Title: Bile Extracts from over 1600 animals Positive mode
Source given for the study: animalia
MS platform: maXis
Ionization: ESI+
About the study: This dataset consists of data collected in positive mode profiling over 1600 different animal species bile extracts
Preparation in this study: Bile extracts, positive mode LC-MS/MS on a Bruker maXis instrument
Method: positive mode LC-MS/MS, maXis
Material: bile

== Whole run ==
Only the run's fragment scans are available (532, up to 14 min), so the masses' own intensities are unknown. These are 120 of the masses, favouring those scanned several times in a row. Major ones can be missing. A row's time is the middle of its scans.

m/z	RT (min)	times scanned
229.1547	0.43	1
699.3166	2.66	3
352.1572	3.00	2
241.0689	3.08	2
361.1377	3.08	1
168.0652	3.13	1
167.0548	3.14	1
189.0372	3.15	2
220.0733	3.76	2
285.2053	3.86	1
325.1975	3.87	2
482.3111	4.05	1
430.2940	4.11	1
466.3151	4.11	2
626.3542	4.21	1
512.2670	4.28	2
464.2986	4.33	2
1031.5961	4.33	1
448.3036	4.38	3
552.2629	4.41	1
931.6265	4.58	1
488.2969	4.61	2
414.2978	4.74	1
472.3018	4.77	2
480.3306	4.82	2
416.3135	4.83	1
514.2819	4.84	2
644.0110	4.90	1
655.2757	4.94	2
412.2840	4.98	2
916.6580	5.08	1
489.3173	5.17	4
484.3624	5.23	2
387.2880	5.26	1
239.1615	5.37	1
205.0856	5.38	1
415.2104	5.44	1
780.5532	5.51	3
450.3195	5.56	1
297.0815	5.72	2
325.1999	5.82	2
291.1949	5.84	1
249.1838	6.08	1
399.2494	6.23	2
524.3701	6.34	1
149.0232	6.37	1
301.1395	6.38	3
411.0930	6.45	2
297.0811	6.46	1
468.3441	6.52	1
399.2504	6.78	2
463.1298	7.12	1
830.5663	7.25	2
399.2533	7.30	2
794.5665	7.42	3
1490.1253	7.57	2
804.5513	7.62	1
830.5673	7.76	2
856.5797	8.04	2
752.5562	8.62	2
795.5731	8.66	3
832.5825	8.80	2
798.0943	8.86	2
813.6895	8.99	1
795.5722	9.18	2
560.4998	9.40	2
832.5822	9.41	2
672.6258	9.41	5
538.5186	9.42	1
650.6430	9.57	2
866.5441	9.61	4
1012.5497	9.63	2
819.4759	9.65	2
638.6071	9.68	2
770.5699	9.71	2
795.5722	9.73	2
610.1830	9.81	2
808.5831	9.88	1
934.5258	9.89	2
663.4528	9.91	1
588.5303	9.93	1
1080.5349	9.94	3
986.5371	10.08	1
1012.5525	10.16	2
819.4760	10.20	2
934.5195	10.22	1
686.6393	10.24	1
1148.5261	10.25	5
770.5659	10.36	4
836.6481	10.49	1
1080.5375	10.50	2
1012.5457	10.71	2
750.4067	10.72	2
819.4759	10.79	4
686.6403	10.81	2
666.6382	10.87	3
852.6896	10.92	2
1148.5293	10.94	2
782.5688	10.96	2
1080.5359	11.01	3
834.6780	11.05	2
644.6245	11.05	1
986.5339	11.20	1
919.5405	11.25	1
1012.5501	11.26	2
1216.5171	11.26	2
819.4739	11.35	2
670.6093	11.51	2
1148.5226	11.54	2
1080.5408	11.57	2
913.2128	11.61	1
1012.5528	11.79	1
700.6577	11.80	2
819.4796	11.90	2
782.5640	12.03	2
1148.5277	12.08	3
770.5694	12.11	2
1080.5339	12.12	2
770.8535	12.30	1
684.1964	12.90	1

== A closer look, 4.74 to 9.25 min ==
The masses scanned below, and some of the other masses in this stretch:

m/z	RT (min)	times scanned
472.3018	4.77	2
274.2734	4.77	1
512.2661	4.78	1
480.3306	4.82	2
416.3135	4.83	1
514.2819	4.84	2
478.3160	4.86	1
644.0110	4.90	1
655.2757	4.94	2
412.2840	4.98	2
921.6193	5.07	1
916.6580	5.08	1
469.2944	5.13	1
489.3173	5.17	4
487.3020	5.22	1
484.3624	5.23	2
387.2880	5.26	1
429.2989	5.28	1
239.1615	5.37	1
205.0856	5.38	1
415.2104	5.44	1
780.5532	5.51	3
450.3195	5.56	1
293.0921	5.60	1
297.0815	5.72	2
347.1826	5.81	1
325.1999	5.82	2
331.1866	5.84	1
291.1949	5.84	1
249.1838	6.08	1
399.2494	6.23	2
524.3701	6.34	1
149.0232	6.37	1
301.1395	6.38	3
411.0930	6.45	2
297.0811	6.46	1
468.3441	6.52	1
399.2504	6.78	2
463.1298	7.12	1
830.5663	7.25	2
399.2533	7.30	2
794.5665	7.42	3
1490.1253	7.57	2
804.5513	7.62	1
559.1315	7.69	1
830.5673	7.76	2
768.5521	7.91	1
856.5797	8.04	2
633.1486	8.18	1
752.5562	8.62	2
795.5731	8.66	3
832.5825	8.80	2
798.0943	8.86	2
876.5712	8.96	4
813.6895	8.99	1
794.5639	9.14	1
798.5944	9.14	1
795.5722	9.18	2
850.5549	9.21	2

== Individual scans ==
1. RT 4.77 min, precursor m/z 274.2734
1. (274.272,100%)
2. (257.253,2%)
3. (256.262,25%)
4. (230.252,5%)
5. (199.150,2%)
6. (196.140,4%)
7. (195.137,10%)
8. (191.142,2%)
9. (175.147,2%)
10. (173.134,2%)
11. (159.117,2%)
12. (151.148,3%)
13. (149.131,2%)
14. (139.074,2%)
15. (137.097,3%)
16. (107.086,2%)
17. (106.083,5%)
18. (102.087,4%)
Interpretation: Best ion formula, uncertain: C16H36NO2+.

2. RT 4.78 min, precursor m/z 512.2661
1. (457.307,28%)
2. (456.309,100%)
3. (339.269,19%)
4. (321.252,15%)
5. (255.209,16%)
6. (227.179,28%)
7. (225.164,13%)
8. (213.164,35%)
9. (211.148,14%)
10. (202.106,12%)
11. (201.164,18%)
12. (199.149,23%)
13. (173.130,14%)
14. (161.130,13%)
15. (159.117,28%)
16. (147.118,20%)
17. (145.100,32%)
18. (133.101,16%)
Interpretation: By mass alone: 159.117 C12H15+, 133.101 C10H13+.

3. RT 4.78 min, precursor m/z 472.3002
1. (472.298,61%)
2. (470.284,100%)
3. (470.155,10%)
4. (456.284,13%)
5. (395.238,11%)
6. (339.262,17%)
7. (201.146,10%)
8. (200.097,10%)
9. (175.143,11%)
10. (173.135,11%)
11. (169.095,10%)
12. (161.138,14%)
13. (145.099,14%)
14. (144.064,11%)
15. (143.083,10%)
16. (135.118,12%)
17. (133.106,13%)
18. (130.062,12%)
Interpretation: Ion formula C26H43NNaO5+; adduct and structure open. This scan alone may not settle the call.

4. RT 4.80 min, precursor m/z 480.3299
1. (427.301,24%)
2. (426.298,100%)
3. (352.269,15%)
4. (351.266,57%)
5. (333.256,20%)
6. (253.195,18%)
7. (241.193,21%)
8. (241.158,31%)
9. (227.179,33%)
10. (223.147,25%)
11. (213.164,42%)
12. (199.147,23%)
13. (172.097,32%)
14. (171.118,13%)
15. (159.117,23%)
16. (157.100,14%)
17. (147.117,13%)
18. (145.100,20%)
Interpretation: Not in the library, but it fragments like glycocholic acid (CC(CCC(=O)NCC(=O)O)C1CCC2C3C(O)CC4CC(O)CCC4(C)C3CC(O)C12C) offset by +14.0157 = +CH2. Formula C27H45NO6, [M+H]+. The formula is firmer than the structure.
Fragment ions: m/z 426.298 C27H40NO3+ (loss of 3 H2O) | m/z 351.266 C25H35O+ | m/z 333.256 C25H33+ | m/z 253.195 C19H25+ | m/z 241.193 C18H25+ | m/z 241.158 C17H21O+ | m/z 227.179 C17H23+ | m/z 223.147 C17H19+ | m/z 213.164 C16H21+ | m/z 199.147 C15H19+ | m/z 172.097 C8H14NO3+ | m/z 159.117 C12H15+ | m/z 157.100 C12H13+ | m/z 147.117 C11H15+ | m/z 145.100 C11H13+

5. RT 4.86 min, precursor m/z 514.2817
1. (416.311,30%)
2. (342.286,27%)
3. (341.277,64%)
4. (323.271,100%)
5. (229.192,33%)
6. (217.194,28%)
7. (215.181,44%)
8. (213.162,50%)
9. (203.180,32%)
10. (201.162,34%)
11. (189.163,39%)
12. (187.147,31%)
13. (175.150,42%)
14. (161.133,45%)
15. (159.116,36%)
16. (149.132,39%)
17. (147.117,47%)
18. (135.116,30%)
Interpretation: Best ion formula, uncertain: C26H44NO7S+. This scan alone may not settle the call.
Candidates for C26H43NO7S [M+H]+, with the chance of each: 7-oxo-taurodeoxycholate, CC(CCC(=O)NCCS(=O)(=O)O)C1CCC2C3C(=O)CC4CC(O)CCC4(C)C3CC(O)C12C: 11% | CC(CCC(=O)NCCS(=O)(=O)O)C1CCC2C3C(O)CC4CC(=O)CCC4(C)C3CC(O)C12C: 4% | not listed: 85%
Fragment ions: m/z 323.271 C24H35+ | m/z 217.194 C16H25+ | m/z 215.181 C13H27S+ | m/z 213.162 C16H21+ | m/z 203.180 C15H23+ | m/z 201.162 C15H21+ | m/z 189.163 C14H21+ | m/z 187.147 C14H19+ | m/z 175.150 C10H23S+ | m/z 161.133 C12H17+ | m/z 159.116 C12H15+ | m/z 149.132 C11H17+ | m/z 147.117 C11H15+ | m/z 135.116 C10H15+

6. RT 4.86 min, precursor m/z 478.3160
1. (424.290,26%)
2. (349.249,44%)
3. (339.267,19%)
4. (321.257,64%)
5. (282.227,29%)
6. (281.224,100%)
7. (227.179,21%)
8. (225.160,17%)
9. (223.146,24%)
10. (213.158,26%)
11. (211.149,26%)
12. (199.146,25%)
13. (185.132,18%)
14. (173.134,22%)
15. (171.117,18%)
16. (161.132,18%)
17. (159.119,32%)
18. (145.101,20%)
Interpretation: Best ion formula, uncertain: C27H44NO6+.
Candidates for C27H40O6 [M+NH4]+, with the chance of each: CC(=O)OC1CCC2(C)C(=CCC3C2CCC2(C)C3CC(OC(C)=O)C2C(C)OC(C)=O)C1: 9% | CCC(C)(C)C(=O)OC1CC(C)C=C2C=CC(C)C(CCC3CC(OC(C)=O)CC(=O)O3)C21: 5% | CC(=O)OCC(OC(C)=O)C1CCC2C3CC=C4CC(OC(C)=O)CCC4(C)C3CCC12C: 4% | not listed: 82%
Fragment ions: m/z 349.249 C25H33O+ | m/z 339.267 C24H35O+ | m/z 321.257 C24H33+ | m/z 281.224 C21H29+ | m/z 227.179 C17H23+ | m/z 223.146 C17H19+ | m/z 185.132 C14H17+ | m/z 171.117 C13H15+ | m/z 161.132 C12H17+ | m/z 145.101 C11H13+

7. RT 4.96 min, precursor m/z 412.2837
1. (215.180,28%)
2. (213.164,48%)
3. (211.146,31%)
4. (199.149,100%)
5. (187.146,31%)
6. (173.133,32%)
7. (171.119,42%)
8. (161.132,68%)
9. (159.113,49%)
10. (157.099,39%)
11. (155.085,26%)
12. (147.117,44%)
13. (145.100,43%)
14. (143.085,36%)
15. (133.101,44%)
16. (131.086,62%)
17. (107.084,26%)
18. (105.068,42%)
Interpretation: Ion C26H38NO3+, likely [M+H-2H2O]+ of C26H41NO5; structure open. Class: Steroids and steroid derivatives.
Fragment ions: m/z 215.180 C16H23+ | m/z 213.164 C16H21+ | m/z 211.146 C16H19+ | m/z 199.149 C15H19+ | m/z 187.146 C14H19+ | m/z 173.133 C13H17+ | m/z 161.132 C12H17+ | m/z 157.099 C12H13+ | m/z 155.085 C12H11+ | m/z 147.117 C11H15+ | m/z 145.100 C11H13+ | m/z 143.085 C11H11+ | m/z 133.101 C10H13+ | m/z 131.086 C10H11+ | m/z 107.084 C8H11+

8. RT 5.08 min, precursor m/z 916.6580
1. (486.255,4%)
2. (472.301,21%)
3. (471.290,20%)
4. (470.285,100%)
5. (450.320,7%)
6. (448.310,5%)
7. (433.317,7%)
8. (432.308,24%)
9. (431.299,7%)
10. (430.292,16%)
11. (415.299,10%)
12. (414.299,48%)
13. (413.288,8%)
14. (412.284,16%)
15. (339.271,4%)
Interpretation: [2M+NH4]+ of C26H43NO5; best candidate, uncertain: glycodeoxycholic acid, CC(CCC(=O)NCC(=O)O)C1CCC2C3CCC4CC(O)CCC4(C)C3CC(O)C12C. This ion alone may not settle the call.
Fragment ions: m/z 450.320 C26H44NO5+ | m/z 431.299 C23H43O7+ | m/z 415.299 C30H39O+ | m/z 414.299 C26H40NO3+ | m/z 413.288 C23H41O6+ | m/z 412.284 C26H38NO3+

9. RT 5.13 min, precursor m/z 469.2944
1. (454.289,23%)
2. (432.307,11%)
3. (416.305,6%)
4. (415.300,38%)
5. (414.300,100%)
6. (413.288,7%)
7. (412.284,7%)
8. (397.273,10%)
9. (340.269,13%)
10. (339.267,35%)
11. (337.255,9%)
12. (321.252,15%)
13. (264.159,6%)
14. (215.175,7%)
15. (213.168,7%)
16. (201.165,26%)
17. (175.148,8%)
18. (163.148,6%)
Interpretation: Best ion formula, uncertain: C27H42NaO5+. This ion alone may not settle the call. Much of the strong signal is not assigned to this ion.

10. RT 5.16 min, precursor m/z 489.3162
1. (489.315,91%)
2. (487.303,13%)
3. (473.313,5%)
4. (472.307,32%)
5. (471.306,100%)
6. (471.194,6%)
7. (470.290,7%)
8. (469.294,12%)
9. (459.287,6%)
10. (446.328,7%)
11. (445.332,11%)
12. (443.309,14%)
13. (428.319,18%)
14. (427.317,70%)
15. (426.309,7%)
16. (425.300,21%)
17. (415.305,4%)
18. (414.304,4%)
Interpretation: Ion C27H46NaO6+, likely [M+Na]+ of C27H46O6; structure open. Class: Steroids and steroid derivatives.
Candidates for C27H46O6 [M+Na]+, with the chance of each: CC(CCC(O)C(C)C(=O)O)C1CCC2C3C(O)CC4CC(O)CCC4(C)C3CC(O)C12C: 7% | CC(CCCC(C)(O)C(=O)O)C1CCC2C3C(O)CC4CC(O)CCC4(C)C3CC(O)C12C: 5% | not listed: 88%
Fragment ions: m/z 489.315 C27H46NaO6+ precursor | m/z 471.306 C27H44NaO5+ (loss of H2O) | m/z 443.309 C26H44NaO4+ (loss of CH2O2) | m/z 427.317 C26H44NaO3+ (loss of CH2O3) | m/z 425.300 C26H42NaO3+ (loss of CH2O2 + H2O)

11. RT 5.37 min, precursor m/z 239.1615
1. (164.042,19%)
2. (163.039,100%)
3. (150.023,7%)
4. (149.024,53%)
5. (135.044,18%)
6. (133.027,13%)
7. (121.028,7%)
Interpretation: Best ion formula, uncertain: C14H23O3+. This ion alone may not settle the call. Much of the strong signal is not assigned to this ion.

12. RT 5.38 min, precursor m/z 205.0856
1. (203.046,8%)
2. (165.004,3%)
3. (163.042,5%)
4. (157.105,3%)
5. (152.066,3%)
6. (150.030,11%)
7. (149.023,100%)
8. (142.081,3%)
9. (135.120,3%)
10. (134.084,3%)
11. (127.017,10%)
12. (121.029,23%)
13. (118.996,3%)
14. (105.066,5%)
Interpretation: Ion C12H13O3+, likely [M+H]+ of C12H12O3; structure open.
Fragment ions: m/z 149.023 C8H5O3+ (loss of C4H8) | m/z 121.029 C7H5O2+ (loss of C5H8O)

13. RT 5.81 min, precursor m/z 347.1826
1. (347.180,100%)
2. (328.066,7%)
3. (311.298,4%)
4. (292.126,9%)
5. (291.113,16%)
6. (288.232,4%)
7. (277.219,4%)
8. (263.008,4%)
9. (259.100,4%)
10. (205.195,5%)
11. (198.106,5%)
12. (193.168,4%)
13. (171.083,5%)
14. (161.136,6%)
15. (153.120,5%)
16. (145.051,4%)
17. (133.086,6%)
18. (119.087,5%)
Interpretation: Best ion formula, uncertain: C18H28NaO5+. This ion alone may not settle the call.

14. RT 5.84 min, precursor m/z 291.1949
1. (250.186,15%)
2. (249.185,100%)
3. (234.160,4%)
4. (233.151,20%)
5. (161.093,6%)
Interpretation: Ion formula C18H27O3+; adduct and structure open. This scan alone may not settle the call.
Candidates, with the chance of each: COC(=O)CC(O)c1cc(C(C)(C)C)c(O)c(C(C)(C)C)c1 as [M+H-H2O]+: 7% | 1-(3,5-ditert-butyl-4-hydroxyphenyl)butane-1,3-dione, CC(=O)CC(=O)c1cc(C(C)(C)C)c(O)c(C(C)(C)C)c1 as [M+H]+: 4% | not listed: 89%
Fragment ions: m/z 249.185 C16H25O2+ (loss of C2H2O) | m/z 233.151 C15H21O2+ (loss of C3H6O)

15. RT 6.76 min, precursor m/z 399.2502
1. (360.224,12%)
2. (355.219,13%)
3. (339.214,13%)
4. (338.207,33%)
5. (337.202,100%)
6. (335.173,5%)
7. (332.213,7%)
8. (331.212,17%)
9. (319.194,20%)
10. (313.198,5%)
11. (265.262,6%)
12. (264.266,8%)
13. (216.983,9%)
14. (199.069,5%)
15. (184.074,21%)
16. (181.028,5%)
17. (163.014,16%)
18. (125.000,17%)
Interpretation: Best ion formula, uncertain: C25H35O4+. This scan alone may not settle the call. Much of the strong signal is not assigned to this ion.

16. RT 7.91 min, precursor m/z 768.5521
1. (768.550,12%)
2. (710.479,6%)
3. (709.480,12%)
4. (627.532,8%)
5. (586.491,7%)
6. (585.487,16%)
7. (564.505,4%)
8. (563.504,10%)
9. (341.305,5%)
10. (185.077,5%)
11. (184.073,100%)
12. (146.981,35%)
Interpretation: Best ion formula, uncertain: C43H79NO8P+. Class: Glycerophospholipids.
Fragment ions: m/z 768.550 C43H79NO8P+ precursor | m/z 709.480 C40H70O8P+ (loss of C3H9N) | m/z 627.532 C41H71O4+ | m/z 585.487 C38H65O4+ | m/z 563.504 C36H67O4+ | m/z 341.305 C21H41O3+ | m/z 184.073 C5H15NO4P+

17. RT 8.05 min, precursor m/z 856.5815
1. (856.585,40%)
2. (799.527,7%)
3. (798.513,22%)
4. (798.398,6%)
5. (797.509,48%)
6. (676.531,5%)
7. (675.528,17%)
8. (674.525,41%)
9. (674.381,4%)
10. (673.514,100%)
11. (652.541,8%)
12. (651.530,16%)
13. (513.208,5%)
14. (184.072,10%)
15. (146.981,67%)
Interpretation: Tentatively the lipid PC 40:6 (C48H84NO8P, [M+Na]+).
Fragment ions: m/z 856.585 C48H84NNaO8P+ precursor | m/z 799.527 C45H77NaO8P+ (loss of C3H7N) | m/z 797.509 C45H75NaO8P+ (loss of C3H9N)

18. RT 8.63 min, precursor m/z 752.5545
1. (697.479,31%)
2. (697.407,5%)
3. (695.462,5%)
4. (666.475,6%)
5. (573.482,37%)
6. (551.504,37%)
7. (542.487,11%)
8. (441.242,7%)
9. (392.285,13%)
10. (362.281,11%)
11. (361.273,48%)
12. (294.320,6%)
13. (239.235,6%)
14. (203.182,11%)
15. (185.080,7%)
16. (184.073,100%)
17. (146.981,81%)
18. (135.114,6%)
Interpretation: Best ion formula, uncertain: C43H79NO7P+. Class: Glycerophospholipids. This scan alone may not settle the call.
Fragment ions: m/z 573.482 C37H65O4+ | m/z 441.242 C23H38O6P+ | m/z 361.273 C23H37O3+ | m/z 239.235 C16H31O+ | m/z 185.080 C9H13O4+ | m/z 184.073 C5H15NO4P+

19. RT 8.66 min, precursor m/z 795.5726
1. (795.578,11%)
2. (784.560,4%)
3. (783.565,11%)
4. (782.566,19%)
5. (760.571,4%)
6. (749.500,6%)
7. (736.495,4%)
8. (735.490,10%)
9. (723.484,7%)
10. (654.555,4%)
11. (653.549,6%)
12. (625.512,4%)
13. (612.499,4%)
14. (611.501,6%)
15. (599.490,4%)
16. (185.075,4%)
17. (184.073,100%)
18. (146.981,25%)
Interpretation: Best ion formula, uncertain: C45H81NO8P+.

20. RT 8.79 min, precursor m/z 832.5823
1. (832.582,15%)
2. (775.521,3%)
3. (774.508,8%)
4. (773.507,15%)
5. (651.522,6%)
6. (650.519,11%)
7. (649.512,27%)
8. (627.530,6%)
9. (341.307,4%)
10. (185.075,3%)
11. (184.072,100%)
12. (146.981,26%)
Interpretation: Best ion formula, uncertain: C46H84NNaO8P+. Class: Glycerophospholipids.
Fragment ions: m/z 832.582 C46H84NNaO8P+ precursor | m/z 774.508 C42H74NNaO8P+ (loss of C4H10) | m/z 773.507 C43H75NaO8P+ (loss of C3H9N) | m/z 650.519 C37H74NNaO4P+

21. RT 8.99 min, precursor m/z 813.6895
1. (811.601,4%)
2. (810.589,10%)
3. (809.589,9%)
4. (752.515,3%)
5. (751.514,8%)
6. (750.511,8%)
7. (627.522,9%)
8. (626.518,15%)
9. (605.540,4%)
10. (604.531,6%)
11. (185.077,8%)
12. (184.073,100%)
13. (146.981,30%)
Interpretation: Tentatively the lipid SM 42:2;O2 (C47H93N2O6P, [M+H]+). This scan alone may not settle the call.
Fragment ions: m/z 627.522 C36H72N2O4P+ | m/z 184.073 C5H15NO4P+

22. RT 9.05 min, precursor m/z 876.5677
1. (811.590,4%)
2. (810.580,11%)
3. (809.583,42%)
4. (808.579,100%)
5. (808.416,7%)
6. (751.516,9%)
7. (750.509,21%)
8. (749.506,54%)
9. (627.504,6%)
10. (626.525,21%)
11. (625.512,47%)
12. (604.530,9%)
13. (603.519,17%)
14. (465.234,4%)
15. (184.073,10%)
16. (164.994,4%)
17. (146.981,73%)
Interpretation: Best ion formula, uncertain: C47H84NNaO10P+. This ion alone may not settle the call.

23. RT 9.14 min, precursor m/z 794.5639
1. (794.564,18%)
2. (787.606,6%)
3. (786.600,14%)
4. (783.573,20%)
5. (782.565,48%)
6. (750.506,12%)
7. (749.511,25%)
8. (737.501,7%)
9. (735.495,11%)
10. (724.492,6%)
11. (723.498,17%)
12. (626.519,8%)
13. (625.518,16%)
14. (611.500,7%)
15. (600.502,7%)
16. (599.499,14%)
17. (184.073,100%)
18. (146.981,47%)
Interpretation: Best ion formula, uncertain: C45H81NO8P+.
Fragment ions: m/z 794.564 C45H81NO8P+ precursor | m/z 750.506 C42H73NO8P+ (loss of C3H8) | m/z 749.511 C43H74O8P+ (loss of C2H7N) | m/z 735.495 C42H72O8P+ (loss of C3H9N) | m/z 724.492 C40H71NO8P+ (loss of C5H10) | m/z 723.498 C41H72O8P+ (loss of C4H9N) | m/z 599.499 C39H67O4+ | m/z 184.073 C5H15NO4P+

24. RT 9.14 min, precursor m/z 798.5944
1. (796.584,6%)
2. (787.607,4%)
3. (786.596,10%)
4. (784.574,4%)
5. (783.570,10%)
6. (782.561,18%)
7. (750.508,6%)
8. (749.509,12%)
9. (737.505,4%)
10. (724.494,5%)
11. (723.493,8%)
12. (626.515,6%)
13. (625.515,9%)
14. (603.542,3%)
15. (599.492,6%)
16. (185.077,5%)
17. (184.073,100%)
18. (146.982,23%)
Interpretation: Best ion formula, uncertain: C45H85NO8P+. This scan alone may not settle the call.
Fragment ions: m/z 782.561 C44H81NO8P+ (loss of CH4) | m/z 626.515 C33H73NO7P+ | m/z 625.515 C34H74O7P+ | m/z 184.073 C5H15NO4P+

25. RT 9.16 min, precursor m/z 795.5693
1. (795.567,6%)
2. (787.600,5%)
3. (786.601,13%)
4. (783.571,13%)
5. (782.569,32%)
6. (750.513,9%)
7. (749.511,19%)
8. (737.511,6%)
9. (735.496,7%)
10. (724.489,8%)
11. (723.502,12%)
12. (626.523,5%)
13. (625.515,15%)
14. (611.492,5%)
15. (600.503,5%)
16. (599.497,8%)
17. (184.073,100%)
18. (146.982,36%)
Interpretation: Best ion formula, uncertain: C45H81NO8P+.

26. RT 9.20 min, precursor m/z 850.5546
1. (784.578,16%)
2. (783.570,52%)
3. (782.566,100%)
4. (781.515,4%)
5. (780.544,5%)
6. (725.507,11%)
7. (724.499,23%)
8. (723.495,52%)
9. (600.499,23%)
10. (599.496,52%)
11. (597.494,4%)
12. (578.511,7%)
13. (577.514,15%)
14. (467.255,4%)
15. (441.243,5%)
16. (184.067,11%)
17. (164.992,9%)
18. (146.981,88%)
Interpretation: Best ion formula, uncertain: C45H82NNaO10P+. This ion alone may not settle the call.
Fragment ions: m/z 780.544 C42H80NNaO8P+ (loss of C3H2O2) | m/z 164.992 C2H7NaO5P+

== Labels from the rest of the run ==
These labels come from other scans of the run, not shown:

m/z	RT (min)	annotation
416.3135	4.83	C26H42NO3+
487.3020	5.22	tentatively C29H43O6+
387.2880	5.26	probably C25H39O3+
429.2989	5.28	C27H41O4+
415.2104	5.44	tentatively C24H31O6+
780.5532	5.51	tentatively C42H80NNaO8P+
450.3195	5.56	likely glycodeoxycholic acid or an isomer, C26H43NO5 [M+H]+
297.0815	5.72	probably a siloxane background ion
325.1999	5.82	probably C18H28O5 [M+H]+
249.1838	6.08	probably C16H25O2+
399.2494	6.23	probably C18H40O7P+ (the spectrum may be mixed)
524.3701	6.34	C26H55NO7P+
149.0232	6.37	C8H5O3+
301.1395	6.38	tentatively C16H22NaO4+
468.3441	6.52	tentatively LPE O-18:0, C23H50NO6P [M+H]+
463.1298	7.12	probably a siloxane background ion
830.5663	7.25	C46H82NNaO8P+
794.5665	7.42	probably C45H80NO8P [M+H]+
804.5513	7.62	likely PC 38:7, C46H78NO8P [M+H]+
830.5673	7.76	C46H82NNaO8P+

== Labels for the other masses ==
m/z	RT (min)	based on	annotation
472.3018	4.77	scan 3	probably C26H43NNaO5+
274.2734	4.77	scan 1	tentatively C16H36NO2+
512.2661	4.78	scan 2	unlabelled
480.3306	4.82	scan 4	probably C27H45NO6 [M+H]+
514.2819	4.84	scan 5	tentatively C26H44NO7S+
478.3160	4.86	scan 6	tentatively C27H44NO6+
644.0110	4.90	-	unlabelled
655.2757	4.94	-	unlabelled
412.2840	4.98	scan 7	probably C26H41NO5 [M+H-2H2O]+
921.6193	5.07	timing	probably [2M+Na]+ of the molecule that gives 916.6580 (tentatively glycodeoxycholic acid)
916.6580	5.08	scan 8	tentatively glycodeoxycholic acid, C26H43NO5 [2M+NH4]+
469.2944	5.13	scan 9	tentatively C27H42NaO5+ (the spectrum may be mixed)
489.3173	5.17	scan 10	probably C27H46O6 [M+Na]+
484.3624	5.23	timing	probably [M+NH4]+ of the molecule that gives 489.3173 (C27H46O6)
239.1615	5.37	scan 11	tentatively C14H23O3+ (the spectrum may be mixed)
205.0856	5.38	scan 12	probably C12H12O3 [M+H]+
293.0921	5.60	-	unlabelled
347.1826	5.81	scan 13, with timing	probably [M+Na]+ of the molecule that gives 325.1999 (C18H28O5)
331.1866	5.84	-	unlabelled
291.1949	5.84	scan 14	probably C18H27O3+
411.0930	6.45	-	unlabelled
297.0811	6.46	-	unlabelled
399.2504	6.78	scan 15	tentatively C25H35O4+ (the spectrum may be mixed)
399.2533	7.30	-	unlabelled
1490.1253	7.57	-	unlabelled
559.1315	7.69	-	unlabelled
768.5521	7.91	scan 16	tentatively C43H79NO8P+
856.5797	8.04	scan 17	tentatively PC 40:6, C48H84NO8P [M+Na]+
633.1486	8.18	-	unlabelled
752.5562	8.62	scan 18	tentatively C43H79NO7P+
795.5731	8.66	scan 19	perhaps an isotope peak of C45H81NO8P+
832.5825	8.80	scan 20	tentatively C46H84NNaO8P+
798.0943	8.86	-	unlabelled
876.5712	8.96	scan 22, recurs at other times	tentatively C47H84NNaO10P+ (perhaps background, or a peak's tail)
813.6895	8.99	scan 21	tentatively SM 42:2;O2, C47H93N2O6P [M+H]+
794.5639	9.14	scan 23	tentatively C45H81NO8P+
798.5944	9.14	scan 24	tentatively C45H85NO8P+
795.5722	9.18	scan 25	perhaps an isotope peak of C45H81NO8P+
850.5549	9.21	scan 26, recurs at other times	tentatively C45H82NNaO10P+ (perhaps background, or a peak's tail)

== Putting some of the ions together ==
- At 5.08 min, 2 masses probably come from one molecule, tentatively glycodeoxycholic acid (C26H43NO5): 916.6580 [2M+NH4]+ and 921.6193 [2M+Na]+.
- At 5.17 min, 2 masses probably come from one molecule, C27H46O6: 489.3173 [M+Na]+ and 484.3624 [M+NH4]+.
- At 5.82 min, 2 masses probably come from one molecule, C18H28O5: 325.1999 [M+H]+ and 347.1826 [M+Na]+.